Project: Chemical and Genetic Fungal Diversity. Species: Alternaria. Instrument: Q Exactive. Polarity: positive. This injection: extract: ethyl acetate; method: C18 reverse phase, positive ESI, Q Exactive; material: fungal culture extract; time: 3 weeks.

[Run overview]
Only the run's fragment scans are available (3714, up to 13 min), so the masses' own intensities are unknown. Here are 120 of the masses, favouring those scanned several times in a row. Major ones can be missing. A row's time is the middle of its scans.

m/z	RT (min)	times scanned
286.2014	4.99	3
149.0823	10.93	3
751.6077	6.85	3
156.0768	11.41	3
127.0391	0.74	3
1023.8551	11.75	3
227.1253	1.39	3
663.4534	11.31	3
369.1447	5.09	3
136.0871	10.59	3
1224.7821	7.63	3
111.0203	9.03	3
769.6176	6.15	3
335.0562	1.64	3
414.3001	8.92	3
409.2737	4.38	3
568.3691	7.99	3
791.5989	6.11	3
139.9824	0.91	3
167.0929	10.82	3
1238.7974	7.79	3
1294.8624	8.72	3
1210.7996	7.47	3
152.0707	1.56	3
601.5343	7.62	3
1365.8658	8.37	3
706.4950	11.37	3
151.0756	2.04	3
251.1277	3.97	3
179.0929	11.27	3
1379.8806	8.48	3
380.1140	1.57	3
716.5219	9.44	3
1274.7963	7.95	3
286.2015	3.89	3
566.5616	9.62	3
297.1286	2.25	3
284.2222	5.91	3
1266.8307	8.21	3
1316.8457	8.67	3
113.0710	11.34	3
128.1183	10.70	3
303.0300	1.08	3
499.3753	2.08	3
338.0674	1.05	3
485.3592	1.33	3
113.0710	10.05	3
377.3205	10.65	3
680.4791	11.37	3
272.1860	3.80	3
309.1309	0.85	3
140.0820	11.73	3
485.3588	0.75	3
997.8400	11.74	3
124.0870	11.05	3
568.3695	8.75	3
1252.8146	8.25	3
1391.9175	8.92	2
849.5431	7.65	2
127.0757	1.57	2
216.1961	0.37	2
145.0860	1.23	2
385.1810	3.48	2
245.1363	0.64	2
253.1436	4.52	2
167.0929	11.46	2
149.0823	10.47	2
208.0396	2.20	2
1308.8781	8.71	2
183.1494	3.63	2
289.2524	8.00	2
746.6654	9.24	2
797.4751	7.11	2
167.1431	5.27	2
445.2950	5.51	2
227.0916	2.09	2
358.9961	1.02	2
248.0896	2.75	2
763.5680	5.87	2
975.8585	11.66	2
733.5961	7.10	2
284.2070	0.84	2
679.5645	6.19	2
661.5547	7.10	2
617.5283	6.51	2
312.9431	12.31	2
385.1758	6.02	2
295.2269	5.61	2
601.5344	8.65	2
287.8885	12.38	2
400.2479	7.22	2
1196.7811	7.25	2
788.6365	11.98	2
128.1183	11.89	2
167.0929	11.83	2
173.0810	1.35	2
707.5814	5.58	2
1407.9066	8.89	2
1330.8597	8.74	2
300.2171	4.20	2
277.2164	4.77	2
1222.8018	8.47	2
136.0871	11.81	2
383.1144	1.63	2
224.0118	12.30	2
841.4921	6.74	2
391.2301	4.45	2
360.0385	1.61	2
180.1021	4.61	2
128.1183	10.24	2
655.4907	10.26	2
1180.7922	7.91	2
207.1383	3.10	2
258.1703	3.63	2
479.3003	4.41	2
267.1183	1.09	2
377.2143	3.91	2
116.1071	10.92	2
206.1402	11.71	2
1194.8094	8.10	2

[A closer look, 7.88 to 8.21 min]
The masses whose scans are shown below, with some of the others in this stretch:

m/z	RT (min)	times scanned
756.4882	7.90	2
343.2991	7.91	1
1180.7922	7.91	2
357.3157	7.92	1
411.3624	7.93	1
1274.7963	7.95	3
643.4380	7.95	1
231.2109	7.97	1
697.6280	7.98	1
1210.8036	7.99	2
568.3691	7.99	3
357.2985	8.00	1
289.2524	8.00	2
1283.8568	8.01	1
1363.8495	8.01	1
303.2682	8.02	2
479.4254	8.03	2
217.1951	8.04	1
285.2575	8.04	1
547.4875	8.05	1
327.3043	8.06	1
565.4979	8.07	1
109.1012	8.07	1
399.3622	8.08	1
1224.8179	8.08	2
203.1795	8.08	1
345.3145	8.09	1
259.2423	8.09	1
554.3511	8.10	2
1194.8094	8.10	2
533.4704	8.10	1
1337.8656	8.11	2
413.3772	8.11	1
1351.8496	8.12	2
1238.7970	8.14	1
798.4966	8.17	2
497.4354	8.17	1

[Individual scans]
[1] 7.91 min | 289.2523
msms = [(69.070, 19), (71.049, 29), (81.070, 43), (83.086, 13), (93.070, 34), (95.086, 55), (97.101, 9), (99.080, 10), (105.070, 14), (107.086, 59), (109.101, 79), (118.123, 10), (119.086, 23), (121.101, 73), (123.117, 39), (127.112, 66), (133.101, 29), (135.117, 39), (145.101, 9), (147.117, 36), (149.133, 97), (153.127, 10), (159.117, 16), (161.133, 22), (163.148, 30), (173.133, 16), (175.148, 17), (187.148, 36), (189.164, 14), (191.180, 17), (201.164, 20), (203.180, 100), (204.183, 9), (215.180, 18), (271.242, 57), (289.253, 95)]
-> Composition C20H33O+; not identified further. (p = 1.00).
Peak assignments: 69.070: C5H9+; 71.049: C4H7O+; 81.070: C6H9+; 83.086: C6H11+; 93.070: C7H9+ (loss of C13H24O); 95.086: C7H11+ (loss of C13H22O); 97.101: C7H13+ (loss of C13H20O); 99.080: C6H11O+ (loss of C14H22); 105.070: C8H9+ (loss of C12H24O); 107.086: C8H11+ (loss of C12H22O); 109.101: C8H13+ (loss of C12H20O); 119.086: C9H11+ (loss of C11H22O); 127.112: C8H15O+ (loss of C12H18); 145.101: C11H13+ (loss of C9H20O); 149.133: C11H17+ (loss of C9H16O); 153.127: C10H17O+ (loss of C10H16); 159.117: C12H15+ (loss of C8H18O); 161.133: C12H17+ (loss of C8H16O); 163.148: C12H19+ (loss of C8H14O); 173.133: C13H17+ (loss of C7H16O); 175.148: C13H19+ (loss of C7H14O); 187.148: C14H19+ (loss of C6H14O); 189.164: C14H21+ (loss of C6H12O); 191.180: C14H23+ (loss of C6H10O); 201.164: C15H21+ (loss of C5H12O); 203.180: C15H23+ (loss of C5H10O); 215.180: C16H23+ (loss of C4H10O); 271.242: C20H31+ (loss of H2O); 289.253: precursor

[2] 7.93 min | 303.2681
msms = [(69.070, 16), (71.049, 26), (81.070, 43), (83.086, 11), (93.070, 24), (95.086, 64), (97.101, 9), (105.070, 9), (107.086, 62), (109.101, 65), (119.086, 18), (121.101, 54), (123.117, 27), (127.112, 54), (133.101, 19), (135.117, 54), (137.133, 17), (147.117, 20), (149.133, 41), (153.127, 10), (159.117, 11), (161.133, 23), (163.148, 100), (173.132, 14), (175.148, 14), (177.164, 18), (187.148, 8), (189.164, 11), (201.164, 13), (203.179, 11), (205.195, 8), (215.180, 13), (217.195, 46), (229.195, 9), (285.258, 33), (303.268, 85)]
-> Composition C21H35O+; not identified further. (p = 1.00).
Peak assignments: 69.070: C5H9+; 71.049: C4H7O+; 81.070: C6H9+; 83.086: C6H11+; 93.070: C7H9+; 95.086: C7H11+; 97.101: C7H13+; 105.070: C8H9+ (loss of C13H26O); 107.086: C8H11+ (loss of C13H24O); 109.101: C8H13+ (loss of C13H22O); 119.086: C9H11+ (loss of C12H24O); 127.112: C8H15O+ (loss of C13H20); 137.133: C10H17+ (loss of C11H18O); 149.133: C11H17+ (loss of C10H18O); 153.127: C10H17O+ (loss of C11H18); 159.117: C12H15+ (loss of C9H20O); 161.133: C12H17+ (loss of C9H18O); 163.148: C12H19+ (loss of C9H16O); 173.132: C13H17+ (loss of C8H18O); 175.148: C13H19+ (loss of C8H16O); 177.164: C13H21+ (loss of C8H14O); 187.148: C14H19+ (loss of C7H16O); 189.164: C14H21+ (loss of C7H14O); 201.164: C15H21+ (loss of C6H14O); 203.179: C15H23+ (loss of C6H12O); 205.195: C15H25+ (loss of C6H10O); 215.180: C16H23+ (loss of C5H12O); 217.195: C16H25+ (loss of C5H10O); 229.195: C17H25+ (loss of C4H10O); 285.258: C21H33+ (loss of H2O); 303.268: precursor

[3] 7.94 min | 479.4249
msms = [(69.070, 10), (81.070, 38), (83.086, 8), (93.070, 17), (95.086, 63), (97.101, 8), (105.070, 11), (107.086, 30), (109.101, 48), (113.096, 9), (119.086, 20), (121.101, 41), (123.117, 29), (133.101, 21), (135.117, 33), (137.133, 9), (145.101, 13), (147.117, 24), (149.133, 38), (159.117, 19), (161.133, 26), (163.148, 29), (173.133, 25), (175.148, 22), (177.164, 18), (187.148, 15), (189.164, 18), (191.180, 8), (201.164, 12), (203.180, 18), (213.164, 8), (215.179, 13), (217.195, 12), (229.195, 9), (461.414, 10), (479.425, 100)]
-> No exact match. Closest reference: Protopanaxadiol, CC(C)=CCCC(C)(O)C1CCC2(C)C1C(O)CC1C3(C)CCC(O)C(C)(C)C3CCC12C ([M+H-2H2O]+ 425.3778), shifted by +54.0470 (+C4H6). Ion formula C34H55O+. The link is tentative.
Peak assignments: 69.070: C5H9+; 81.070: C6H9+; 83.086: C6H11+; 93.070: C7H9+; 95.086: C7H11+; 97.101: C7H13+; 105.070: C8H9+; 107.086: C8H11+; 109.101: C8H13+; 119.086: C9H11+; 137.133: C10H17+; 145.101: C11H13+; 149.133: C11H17+; 159.117: C12H15+; 161.133: C12H17+; 163.148: C12H19+; 173.133: C13H17+; 175.148: C13H19+; 177.164: C13H21+; 187.148: C14H19+; 189.164: C14H21+; 191.180: C14H23+; 201.164: C15H21+; 203.180: C15H23+; 213.164: C16H21+; 215.179: C16H23+; 217.195: C16H25+; 229.195: C17H25+; 461.414: C34H53+ (loss of H2O); 479.425: precursor

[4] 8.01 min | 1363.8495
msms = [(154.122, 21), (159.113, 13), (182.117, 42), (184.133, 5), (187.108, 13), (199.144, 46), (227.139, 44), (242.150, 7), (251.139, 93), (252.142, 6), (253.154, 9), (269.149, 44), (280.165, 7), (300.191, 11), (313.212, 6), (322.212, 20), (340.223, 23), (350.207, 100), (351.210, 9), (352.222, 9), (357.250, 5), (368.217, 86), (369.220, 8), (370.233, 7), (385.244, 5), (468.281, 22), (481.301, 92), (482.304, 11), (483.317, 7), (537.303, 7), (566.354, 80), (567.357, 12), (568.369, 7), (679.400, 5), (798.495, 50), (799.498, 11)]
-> Small ions: 159.113 C7H15N2O2+, 154.122 C9H16NO+. No confident formula. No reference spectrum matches.

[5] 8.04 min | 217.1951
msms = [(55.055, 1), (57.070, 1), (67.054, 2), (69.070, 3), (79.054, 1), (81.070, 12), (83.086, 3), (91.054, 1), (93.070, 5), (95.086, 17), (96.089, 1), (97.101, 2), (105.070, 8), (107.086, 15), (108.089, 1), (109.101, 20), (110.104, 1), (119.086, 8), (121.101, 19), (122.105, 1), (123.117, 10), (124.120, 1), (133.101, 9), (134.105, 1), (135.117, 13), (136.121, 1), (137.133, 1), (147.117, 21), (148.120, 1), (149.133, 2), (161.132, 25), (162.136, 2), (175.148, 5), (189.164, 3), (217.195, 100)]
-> Composition C16H25+; not identified further. (p = 1.00).
Peak assignments: 55.055: C4H7+ (loss of C12H18); 67.054: C5H7+ (loss of C11H18); 69.070: C5H9+ (loss of C11H16); 79.054: C6H7+ (loss of C10H18); 81.070: C6H9+ (loss of C10H16); 83.086: C6H11+ (loss of C10H14); 91.054: C7H7+ (loss of C9H18); 93.070: C7H9+ (loss of C9H16); 95.086: C7H11+ (loss of C9H14); 97.101: C7H13+ (loss of C9H12); 105.070: C8H9+ (loss of C8H16); 107.086: C8H11+ (loss of C8H14); 109.101: C8H13+ (loss of C8H12); 119.086: C9H11+ (loss of C7H14); 137.133: C10H17+ (loss of C6H8); 149.133: C11H17+ (loss of C5H8); 161.132: C12H17+ (loss of C4H8); 175.148: C13H19+ (loss of C3H6); 189.164: C14H21+ (loss of C2H4); 217.195: precursor

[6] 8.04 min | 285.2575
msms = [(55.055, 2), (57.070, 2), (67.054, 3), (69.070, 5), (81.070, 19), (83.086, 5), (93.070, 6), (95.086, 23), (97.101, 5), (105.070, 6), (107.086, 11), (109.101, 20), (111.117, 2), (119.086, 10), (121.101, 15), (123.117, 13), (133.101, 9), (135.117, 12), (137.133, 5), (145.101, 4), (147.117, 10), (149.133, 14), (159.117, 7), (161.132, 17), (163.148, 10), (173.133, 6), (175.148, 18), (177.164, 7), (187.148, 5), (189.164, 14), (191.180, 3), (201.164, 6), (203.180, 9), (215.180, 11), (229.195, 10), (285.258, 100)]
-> Composition C21H33+; not identified further. (p = 1.00). Class: Steroids and steroid derivatives.
Peak assignments: 55.055: C4H7+; 57.070: C4H9+; 67.054: C5H7+; 69.070: C5H9+; 81.070: C6H9+; 83.086: C6H11+; 93.070: C7H9+ (loss of C14H24); 95.086: C7H11+ (loss of C14H22); 97.101: C7H13+ (loss of C14H20); 105.070: C8H9+ (loss of C13H24); 107.086: C8H11+ (loss of C13H22); 109.101: C8H13+ (loss of C13H20); 111.117: C8H15+ (loss of C13H18); 119.086: C9H11+ (loss of C12H22); 137.133: C10H17+ (loss of C11H16); 145.101: C11H13+ (loss of C10H20); 149.133: C11H17+ (loss of C10H16); 159.117: C12H15+ (loss of C9H18); 161.132: C12H17+ (loss of C9H16); 163.148: C12H19+ (loss of C9H14); 173.133: C13H17+ (loss of C8H16); 175.148: C13H19+ (loss of C8H14); 177.164: C13H21+ (loss of C8H12); 187.148: C14H19+ (loss of C7H14); 189.164: C14H21+ (loss of C7H12); 191.180: C14H23+ (loss of C7H10); 201.164: C15H21+ (loss of C6H12); 203.180: C15H23+ (loss of C6H10); 215.180: C16H23+ (loss of C5H10); 229.195: C17H25+ (loss of C4H8); 285.258: precursor
Candidates, with the chance of each: pregnanediol, CC(O)C1CCC2C3CCC4CC(O)CCC4(C)C3CCC12C as [M+H-2H2O]+, p=23%; 5alpha-pregnene-3beta-ol, C=CC1CCC2C3CCC4CC(O)CCC4(C)C3CCC12C as [M+H-H2O]+, p=4%; none of these, p=73%

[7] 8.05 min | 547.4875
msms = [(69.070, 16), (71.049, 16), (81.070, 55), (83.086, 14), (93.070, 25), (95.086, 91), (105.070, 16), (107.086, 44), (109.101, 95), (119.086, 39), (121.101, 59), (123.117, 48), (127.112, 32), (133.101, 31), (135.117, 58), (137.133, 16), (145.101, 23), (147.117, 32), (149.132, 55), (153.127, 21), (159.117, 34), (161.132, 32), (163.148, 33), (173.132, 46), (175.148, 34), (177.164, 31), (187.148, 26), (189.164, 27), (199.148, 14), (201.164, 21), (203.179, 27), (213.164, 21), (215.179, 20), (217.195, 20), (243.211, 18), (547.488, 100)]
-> Formula only (level 4): ion C39H63O+; adduct uncertain.
Peak assignments: 69.070: C5H9+; 71.049: C4H7O+; 81.070: C6H9+; 83.086: C6H11+; 93.070: C7H9+; 95.086: C7H11+; 105.070: C8H9+; 107.086: C8H11+; 109.101: C8H13+; 119.086: C9H11+; 127.112: C8H15O+; 137.133: C10H17+; 145.101: C11H13+; 149.132: C11H17+; 153.127: C10H17O+; 159.117: C12H15+; 161.132: C12H17+; 163.148: C12H19+; 173.132: C13H17+; 175.148: C13H19+; 177.164: C13H21+; 187.148: C14H19+; 189.164: C14H21+; 199.148: C15H19+; 201.164: C15H21+; 203.179: C15H23+; 213.164: C16H21+; 215.179: C16H23+; 217.195: C16H25+; 243.211: C18H27+; 547.488: precursor

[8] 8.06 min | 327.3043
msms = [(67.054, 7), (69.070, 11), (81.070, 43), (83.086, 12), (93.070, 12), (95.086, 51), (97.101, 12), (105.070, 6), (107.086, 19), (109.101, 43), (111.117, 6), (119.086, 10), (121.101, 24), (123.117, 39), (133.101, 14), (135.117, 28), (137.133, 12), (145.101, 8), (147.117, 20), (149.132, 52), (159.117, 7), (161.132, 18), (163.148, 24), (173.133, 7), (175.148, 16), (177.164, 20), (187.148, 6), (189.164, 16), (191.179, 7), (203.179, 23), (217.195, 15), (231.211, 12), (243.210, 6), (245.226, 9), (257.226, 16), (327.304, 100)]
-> Composition C24H39+; not identified further. (p = 0.92).
Peak assignments: 67.054: C5H7+; 69.070: C5H9+; 81.070: C6H9+; 83.086: C6H11+; 93.070: C7H9+; 95.086: C7H11+; 97.101: C7H13+; 105.070: C8H9+; 107.086: C8H11+; 109.101: C8H13+; 111.117: C8H15+; 119.086: C9H11+; 137.133: C10H17+ (loss of C14H22); 145.101: C11H13+ (loss of C13H26); 149.132: C11H17+ (loss of C13H22); 159.117: C12H15+ (loss of C12H24); 161.132: C12H17+ (loss of C12H22); 163.148: C12H19+ (loss of C12H20); 173.133: C13H17+ (loss of C11H22); 175.148: C13H19+ (loss of C11H20); 177.164: C13H21+ (loss of C11H18); 187.148: C14H19+ (loss of C10H20); 189.164: C14H21+ (loss of C10H18); 191.179: C14H23+ (loss of C10H16); 203.179: C15H23+ (loss of C9H16); 217.195: C16H25+ (loss of C8H14); 231.211: C17H27+ (loss of C7H12); 243.210: C18H27+ (loss of C6H12); 245.226: C18H29+ (loss of C6H10); 257.226: C19H29+ (loss of C5H10); 327.304: precursor

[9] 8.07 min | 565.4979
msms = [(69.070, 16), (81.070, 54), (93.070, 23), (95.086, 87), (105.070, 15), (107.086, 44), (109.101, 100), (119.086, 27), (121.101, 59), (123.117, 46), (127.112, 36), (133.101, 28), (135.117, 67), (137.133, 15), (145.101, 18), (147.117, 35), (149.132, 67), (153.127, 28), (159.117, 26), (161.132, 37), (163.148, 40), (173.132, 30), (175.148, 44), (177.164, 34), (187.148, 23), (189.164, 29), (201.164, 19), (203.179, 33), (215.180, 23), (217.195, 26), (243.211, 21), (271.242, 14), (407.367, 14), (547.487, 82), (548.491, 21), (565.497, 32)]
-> Precursor ion composition C39H65O2+; no structure assigned.
Peak assignments: 69.070: C5H9+; 81.070: C6H9+; 93.070: C7H9+; 95.086: C7H11+; 105.070: C8H9+; 107.086: C8H11+; 109.101: C8H13+; 119.086: C9H11+; 127.112: C8H15O+; 137.133: C10H17+; 145.101: C11H13+; 149.132: C11H17+; 153.127: C10H17O+; 159.117: C12H15+; 161.132: C12H17+; 163.148: C12H19+; 173.132: C13H17+; 175.148: C13H19+; 177.164: C13H21+; 187.148: C14H19+; 189.164: C14H21+; 201.164: C15H21+; 203.179: C15H23+; 215.180: C16H23+; 217.195: C16H25+; 243.211: C18H27+; 271.242: C20H31+; 407.367: C30H47+ (loss of C9H18O2); 547.487: C39H63O+ (loss of H2O); 565.497: precursor

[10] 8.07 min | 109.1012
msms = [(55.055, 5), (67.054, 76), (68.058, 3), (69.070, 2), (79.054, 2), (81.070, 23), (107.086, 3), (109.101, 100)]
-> Composition C8H13+; not identified further. May be an in-source fragment. (p = 1.00).
Peak assignments: 55.055: C4H7+ (loss of C4H6); 67.054: C5H7+ (loss of C3H6); 81.070: C6H9+ (loss of C2H4); 109.101: precursor

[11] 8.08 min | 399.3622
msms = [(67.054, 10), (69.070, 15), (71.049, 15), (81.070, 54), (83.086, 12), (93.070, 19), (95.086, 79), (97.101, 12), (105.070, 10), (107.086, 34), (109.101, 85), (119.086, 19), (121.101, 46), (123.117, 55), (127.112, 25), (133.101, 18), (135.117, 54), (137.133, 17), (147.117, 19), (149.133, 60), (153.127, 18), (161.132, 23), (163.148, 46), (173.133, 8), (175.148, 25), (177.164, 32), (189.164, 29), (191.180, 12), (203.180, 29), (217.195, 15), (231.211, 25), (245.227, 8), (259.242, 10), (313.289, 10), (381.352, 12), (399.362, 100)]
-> Likely formula C28H46O ([M+H]+, ion C28H47O+). (p = 0.77).
Peak assignments: 67.054: C5H7+; 69.070: C5H9+; 71.049: C4H7O+; 81.070: C6H9+; 83.086: C6H11+; 93.070: C7H9+; 95.086: C7H11+; 97.101: C7H13+; 105.070: C8H9+; 107.086: C8H11+; 109.101: C8H13+; 119.086: C9H11+; 127.112: C8H15O+; 137.133: C10H17+; 149.133: C11H17+; 153.127: C10H17O+; 161.132: C12H17+; 163.148: C12H19+; 173.133: C13H17+; 175.148: C13H19+; 177.164: C13H21+; 189.164: C14H21+; 191.180: C14H23+; 203.180: C15H23+ (loss of C13H24O); 217.195: C16H25+ (loss of C12H22O); 231.211: C17H27+ (loss of C11H20O); 245.227: C18H29+ (loss of C10H18O); 259.242: C19H31+ (loss of C9H16O); 313.289: C23H37+ (loss of C5H10O); 381.352: C28H45+ (loss of H2O); 399.362: precursor

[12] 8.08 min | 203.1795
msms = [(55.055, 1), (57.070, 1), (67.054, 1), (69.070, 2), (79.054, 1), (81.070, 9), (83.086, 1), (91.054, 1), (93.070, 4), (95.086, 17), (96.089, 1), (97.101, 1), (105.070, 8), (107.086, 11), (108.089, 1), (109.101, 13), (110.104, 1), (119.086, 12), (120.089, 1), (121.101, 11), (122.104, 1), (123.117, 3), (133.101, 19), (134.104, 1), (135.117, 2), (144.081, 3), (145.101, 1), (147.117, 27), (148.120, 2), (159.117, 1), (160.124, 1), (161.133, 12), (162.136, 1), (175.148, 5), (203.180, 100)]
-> Composition C15H23+; not identified further. (p = 1.00).
Peak assignments: 55.055: C4H7+ (loss of C11H16); 67.054: C5H7+ (loss of C10H16); 69.070: C5H9+ (loss of C10H14); 81.070: C6H9+ (loss of C9H14); 83.086: C6H11+ (loss of C9H12); 91.054: C7H7+ (loss of C8H16); 93.070: C7H9+ (loss of C8H14); 95.086: C7H11+ (loss of C8H12); 105.070: C8H9+ (loss of C7H14); 107.086: C8H11+ (loss of C7H12); 109.101: C8H13+ (loss of C7H10); 119.086: C9H11+ (loss of C6H12); 161.133: C12H17+ (loss of C3H6); 175.148: C13H19+ (loss of C2H4); 203.180: precursor

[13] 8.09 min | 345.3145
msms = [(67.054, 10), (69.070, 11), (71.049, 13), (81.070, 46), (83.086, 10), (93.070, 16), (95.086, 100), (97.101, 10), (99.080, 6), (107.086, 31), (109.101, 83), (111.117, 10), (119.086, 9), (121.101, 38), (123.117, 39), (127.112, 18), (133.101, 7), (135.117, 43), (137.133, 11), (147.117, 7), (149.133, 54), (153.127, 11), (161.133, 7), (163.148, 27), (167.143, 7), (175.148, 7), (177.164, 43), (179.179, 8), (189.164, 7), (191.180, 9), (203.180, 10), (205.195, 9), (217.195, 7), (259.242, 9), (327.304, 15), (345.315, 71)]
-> Composition C24H41O+; not identified further. (p = 0.97).
Peak assignments: 67.054: C5H7+; 69.070: C5H9+; 71.049: C4H7O+; 81.070: C6H9+; 83.086: C6H11+; 93.070: C7H9+; 95.086: C7H11+; 97.101: C7H13+; 99.080: C6H11O+; 107.086: C8H11+; 109.101: C8H13+; 111.117: C8H15+; 119.086: C9H11+; 127.112: C8H15O+; 137.133: C10H17+; 149.133: C11H17+ (loss of C13H24O); 153.127: C10H17O+ (loss of C14H24); 161.133: C12H17+ (loss of C12H24O); 163.148: C12H19+ (loss of C12H22O); 167.143: C11H19O+ (loss of C13H22); 175.148: C13H19+ (loss of C11H22O); 177.164: C13H21+ (loss of C11H20O); 179.179: C13H23+ (loss of C11H18O); 189.164: C14H21+ (loss of C10H20O); 191.180: C14H23+ (loss of C10H18O); 203.180: C15H23+ (loss of C9H18O); 205.195: C15H25+ (loss of C9H16O); 217.195: C16H25+ (loss of C8H16O); 259.242: C19H31+ (loss of C5H10O); 327.304: C24H39+ (loss of H2O); 345.315: precursor

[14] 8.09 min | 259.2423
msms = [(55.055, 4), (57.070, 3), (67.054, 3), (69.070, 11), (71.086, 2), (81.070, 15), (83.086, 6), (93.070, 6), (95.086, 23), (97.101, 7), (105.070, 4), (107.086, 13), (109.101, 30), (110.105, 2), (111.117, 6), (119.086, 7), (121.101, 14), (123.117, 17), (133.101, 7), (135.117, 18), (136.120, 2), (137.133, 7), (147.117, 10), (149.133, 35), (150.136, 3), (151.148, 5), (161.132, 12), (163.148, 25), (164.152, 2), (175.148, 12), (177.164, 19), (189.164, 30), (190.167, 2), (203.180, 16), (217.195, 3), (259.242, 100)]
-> Composition C19H31+; not identified further. (p = 1.00).
Peak assignments: 55.055: C4H7+; 57.070: C4H9+; 67.054: C5H7+ (loss of C14H24); 69.070: C5H9+ (loss of C14H22); 71.086: C5H11+ (loss of C14H20); 81.070: C6H9+ (loss of C13H22); 83.086: C6H11+ (loss of C13H20); 93.070: C7H9+ (loss of C12H22); 95.086: C7H11+ (loss of C12H20); 97.101: C7H13+ (loss of C12H18); 105.070: C8H9+ (loss of C11H22); 107.086: C8H11+ (loss of C11H20); 109.101: C8H13+ (loss of C11H18); 111.117: C8H15+ (loss of C11H16); 119.086: C9H11+ (loss of C10H20); 137.133: C10H17+ (loss of C9H14); 149.133: C11H17+ (loss of C8H14); 151.148: C11H19+ (loss of C8H12); 161.132: C12H17+ (loss of C7H14); 163.148: C12H19+ (loss of C7H12); 175.148: C13H19+ (loss of C6H12); 177.164: C13H21+ (loss of C6H10); 189.164: C14H21+ (loss of C5H10); 203.180: C15H23+ (loss of C4H8); 217.195: C16H25+ (loss of C3H6); 259.242: precursor

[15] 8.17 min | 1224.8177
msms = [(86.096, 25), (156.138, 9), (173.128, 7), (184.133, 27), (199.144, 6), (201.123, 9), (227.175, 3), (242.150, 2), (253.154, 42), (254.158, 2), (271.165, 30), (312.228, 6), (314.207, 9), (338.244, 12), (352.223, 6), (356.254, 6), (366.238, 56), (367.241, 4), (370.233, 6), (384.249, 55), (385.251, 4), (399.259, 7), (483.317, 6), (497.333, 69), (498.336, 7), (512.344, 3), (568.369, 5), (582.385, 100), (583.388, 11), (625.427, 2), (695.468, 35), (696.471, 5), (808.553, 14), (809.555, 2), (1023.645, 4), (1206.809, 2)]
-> Small ions: 173.128 C8H17N2O2+, 156.138 C9H18NO+, 86.096 C5H12N+. Possible markers: 86.096 (leucine or isoleucine immonium). No confident formula. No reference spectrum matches.

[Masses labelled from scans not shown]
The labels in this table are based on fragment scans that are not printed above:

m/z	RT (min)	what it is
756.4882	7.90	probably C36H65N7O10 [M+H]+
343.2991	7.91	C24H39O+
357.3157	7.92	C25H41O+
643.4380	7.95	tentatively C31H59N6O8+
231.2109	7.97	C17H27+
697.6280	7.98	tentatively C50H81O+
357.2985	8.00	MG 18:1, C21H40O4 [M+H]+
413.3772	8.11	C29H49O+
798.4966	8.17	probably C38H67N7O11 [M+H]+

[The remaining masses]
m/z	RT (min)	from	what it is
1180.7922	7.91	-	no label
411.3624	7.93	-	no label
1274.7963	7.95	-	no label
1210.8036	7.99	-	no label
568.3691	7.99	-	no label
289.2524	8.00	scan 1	C20H33O+
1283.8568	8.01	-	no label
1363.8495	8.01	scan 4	no label
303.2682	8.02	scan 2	C21H35O+
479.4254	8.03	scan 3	C34H55O+
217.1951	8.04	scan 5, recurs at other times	C16H25+ (perhaps background, or a peak's tail)
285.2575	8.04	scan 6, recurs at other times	C21H33+ (perhaps background, or a peak's tail)
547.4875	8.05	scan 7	C39H63O+
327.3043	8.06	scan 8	C24H39+
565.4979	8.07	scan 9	C39H65O2+
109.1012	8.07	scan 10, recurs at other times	C8H13+ (perhaps background, or a peak's tail)
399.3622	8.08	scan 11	probably C28H46O [M+H]+
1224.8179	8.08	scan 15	no label
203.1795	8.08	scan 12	C15H23+
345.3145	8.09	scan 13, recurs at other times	C24H41O+ (perhaps background, or a peak's tail)
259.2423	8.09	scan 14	C19H31+
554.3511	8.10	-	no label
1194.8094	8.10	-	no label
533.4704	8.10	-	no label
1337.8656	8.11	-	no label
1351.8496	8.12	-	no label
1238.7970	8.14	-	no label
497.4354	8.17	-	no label